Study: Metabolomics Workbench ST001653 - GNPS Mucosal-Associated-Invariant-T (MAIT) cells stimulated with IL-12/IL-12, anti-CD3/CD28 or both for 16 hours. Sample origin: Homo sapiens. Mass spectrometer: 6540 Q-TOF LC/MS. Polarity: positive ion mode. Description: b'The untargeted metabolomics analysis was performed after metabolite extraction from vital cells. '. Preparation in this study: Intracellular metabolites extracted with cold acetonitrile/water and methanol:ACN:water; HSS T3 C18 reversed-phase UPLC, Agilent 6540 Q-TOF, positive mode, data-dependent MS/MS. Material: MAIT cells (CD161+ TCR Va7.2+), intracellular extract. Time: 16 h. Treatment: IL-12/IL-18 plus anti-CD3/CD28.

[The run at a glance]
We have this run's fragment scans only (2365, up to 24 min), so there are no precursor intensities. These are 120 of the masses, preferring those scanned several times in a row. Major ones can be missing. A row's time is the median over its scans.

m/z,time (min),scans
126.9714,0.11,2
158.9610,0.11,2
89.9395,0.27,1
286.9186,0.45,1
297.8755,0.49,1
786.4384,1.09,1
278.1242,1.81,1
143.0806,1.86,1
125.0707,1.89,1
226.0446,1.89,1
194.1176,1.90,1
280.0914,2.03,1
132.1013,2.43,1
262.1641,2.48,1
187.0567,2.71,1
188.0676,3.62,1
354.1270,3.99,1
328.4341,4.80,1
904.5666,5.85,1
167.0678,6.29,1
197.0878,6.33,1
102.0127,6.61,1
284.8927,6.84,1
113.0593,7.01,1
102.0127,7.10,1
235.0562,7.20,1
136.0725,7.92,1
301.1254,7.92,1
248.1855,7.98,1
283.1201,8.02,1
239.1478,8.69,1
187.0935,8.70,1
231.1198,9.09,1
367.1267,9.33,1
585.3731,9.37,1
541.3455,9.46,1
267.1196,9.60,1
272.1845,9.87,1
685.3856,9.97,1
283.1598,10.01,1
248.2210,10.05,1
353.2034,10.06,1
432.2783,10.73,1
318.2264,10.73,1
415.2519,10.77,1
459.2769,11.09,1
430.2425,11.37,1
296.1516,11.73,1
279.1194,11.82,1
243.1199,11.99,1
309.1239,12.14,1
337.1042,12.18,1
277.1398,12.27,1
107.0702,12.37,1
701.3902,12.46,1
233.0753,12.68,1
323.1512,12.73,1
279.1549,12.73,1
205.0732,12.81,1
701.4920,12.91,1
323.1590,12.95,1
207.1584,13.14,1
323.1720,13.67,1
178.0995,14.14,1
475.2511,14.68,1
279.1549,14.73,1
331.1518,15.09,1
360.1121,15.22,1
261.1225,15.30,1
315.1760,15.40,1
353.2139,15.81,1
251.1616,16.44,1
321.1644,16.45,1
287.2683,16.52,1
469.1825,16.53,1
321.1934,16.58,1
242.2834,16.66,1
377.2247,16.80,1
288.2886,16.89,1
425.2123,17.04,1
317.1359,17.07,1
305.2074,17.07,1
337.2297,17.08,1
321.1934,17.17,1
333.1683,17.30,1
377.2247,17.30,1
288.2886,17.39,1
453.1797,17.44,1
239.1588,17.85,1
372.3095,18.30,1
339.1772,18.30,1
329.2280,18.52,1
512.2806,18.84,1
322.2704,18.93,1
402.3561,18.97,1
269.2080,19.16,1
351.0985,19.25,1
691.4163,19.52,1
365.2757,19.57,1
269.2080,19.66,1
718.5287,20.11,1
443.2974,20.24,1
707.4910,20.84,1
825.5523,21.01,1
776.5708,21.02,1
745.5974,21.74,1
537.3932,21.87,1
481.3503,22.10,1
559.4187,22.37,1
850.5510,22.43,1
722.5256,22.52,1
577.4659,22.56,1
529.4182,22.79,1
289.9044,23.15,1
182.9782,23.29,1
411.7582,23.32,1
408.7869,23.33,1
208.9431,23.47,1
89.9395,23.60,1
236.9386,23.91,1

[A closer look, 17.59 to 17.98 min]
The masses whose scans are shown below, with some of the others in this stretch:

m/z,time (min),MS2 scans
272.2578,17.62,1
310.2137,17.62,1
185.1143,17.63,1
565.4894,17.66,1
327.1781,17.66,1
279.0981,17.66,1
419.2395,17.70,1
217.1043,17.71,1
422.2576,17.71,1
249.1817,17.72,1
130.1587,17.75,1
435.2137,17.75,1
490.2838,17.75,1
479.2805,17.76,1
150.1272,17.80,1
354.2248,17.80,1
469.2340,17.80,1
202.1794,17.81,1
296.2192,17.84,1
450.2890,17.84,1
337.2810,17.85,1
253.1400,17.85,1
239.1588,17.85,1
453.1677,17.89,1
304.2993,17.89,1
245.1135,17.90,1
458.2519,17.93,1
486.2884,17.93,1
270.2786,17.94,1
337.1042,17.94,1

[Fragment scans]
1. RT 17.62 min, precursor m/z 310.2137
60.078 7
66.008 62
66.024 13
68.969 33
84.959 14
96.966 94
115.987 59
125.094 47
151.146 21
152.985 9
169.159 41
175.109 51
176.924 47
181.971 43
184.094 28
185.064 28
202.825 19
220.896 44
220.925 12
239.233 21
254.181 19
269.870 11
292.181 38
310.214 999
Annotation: Ion formula C16H33KNO2+; adduct and structure open. This ion alone may not settle the call.

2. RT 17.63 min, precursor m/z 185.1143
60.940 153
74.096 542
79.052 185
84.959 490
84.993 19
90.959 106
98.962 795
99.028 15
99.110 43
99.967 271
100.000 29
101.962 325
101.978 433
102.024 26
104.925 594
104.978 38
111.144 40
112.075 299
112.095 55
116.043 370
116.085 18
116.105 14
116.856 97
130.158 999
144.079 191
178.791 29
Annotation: Unknown.

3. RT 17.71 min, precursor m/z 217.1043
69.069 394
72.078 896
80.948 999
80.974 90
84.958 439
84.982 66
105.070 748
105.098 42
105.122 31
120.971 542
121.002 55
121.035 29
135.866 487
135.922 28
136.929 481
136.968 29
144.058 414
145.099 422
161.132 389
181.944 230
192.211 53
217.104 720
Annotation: Unassigned.

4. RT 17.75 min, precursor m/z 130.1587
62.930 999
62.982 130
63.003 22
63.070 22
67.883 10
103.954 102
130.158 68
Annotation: Ion formula probably C8H20N+. Much of the strong signal is not assigned to this ion.

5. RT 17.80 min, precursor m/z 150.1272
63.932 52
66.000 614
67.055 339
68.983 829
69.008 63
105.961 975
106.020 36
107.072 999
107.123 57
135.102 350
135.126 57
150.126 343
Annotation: Ion formula probably C10H16N+. Much of the strong signal is not assigned to this ion.

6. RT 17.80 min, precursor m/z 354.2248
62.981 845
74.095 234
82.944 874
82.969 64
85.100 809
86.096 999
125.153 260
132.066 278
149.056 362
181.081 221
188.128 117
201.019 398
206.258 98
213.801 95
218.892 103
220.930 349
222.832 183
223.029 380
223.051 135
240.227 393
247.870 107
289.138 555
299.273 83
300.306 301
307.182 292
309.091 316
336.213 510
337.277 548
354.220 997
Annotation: Losses from the precursor: H2O to 336.213.

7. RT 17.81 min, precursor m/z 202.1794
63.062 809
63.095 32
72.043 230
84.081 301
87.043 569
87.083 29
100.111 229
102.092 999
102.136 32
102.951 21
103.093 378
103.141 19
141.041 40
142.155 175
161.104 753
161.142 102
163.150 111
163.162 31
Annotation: Ion formula probably C11H24NO2+.

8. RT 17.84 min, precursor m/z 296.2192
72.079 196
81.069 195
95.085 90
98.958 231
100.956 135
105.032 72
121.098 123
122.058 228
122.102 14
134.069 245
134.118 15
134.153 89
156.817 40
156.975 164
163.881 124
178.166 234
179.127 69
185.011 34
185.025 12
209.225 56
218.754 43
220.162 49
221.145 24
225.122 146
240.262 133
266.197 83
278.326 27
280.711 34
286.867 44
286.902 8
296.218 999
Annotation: Unassigned.

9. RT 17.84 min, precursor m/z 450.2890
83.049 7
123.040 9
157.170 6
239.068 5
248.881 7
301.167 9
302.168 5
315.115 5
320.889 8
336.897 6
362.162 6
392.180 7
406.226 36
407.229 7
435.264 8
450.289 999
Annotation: Unassigned.

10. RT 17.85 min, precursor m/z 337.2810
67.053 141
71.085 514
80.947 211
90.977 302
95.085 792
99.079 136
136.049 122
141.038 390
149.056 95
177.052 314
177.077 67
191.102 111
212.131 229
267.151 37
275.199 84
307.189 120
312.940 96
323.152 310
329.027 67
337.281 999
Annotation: Unknown.

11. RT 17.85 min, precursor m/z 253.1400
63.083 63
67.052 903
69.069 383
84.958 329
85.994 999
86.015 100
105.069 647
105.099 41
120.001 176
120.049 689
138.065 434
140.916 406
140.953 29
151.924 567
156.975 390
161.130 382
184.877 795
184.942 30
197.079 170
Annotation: No confident match or formula.

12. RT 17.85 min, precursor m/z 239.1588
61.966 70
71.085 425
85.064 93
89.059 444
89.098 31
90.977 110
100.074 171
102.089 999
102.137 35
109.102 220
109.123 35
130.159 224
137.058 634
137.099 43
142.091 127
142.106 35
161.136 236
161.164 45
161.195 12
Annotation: Not annotated.

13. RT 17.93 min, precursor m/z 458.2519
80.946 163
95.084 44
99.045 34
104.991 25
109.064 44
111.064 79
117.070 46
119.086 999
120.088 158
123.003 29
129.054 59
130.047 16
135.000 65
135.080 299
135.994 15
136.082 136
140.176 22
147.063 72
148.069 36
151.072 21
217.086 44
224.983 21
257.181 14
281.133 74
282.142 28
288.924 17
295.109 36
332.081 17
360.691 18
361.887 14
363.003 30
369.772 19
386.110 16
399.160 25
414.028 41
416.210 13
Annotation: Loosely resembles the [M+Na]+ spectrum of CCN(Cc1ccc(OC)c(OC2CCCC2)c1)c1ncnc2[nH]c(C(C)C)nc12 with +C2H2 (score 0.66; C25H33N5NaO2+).

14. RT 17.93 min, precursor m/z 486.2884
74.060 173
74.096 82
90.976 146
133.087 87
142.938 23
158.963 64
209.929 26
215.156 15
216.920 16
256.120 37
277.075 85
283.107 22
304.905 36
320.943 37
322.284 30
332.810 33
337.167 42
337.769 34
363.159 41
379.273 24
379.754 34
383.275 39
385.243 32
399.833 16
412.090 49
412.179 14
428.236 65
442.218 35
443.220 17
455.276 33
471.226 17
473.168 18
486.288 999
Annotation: No confident match or formula.

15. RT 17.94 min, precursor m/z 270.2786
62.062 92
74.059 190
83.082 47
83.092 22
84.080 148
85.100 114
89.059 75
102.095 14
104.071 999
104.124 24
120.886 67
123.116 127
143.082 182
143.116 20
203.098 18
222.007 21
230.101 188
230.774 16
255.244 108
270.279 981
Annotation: Ion formula probably C17H36NO+. This scan alone may not settle the call.

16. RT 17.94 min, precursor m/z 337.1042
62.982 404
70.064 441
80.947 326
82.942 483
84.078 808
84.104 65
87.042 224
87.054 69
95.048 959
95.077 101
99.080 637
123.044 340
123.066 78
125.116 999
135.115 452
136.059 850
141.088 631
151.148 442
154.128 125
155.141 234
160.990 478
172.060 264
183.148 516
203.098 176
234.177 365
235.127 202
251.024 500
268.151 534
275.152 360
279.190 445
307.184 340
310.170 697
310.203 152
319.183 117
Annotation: Unknown.

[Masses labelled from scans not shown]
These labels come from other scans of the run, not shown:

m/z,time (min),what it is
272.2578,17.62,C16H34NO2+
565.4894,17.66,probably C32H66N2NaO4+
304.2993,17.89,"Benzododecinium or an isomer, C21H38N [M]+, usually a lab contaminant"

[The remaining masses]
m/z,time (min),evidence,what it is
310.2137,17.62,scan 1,probably C16H33KNO2+
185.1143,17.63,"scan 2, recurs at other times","unknown (perhaps background, or a peak's tail)"
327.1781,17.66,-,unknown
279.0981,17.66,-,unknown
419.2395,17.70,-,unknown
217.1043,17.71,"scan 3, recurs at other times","unknown (perhaps background, or a peak's tail)"
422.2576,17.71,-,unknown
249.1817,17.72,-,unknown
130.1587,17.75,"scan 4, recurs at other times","tentatively C8H20N+ (the spectrum may be mixed) (perhaps background, or a peak's tail)"
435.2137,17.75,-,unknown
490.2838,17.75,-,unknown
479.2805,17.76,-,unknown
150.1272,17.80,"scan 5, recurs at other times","tentatively C10H16N+ (the spectrum may be mixed) (perhaps background, or a peak's tail)"
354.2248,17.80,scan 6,unknown
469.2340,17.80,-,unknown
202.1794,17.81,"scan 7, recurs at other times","tentatively C11H24NO2+ (perhaps background, or a peak's tail)"
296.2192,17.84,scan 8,unknown
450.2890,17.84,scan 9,unknown
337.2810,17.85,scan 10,unknown
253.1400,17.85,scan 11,unknown
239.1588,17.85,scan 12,unknown
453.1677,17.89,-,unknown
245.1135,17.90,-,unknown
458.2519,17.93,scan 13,unknown
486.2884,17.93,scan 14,unknown
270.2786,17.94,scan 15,tentatively C17H36NO+
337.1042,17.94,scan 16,unknown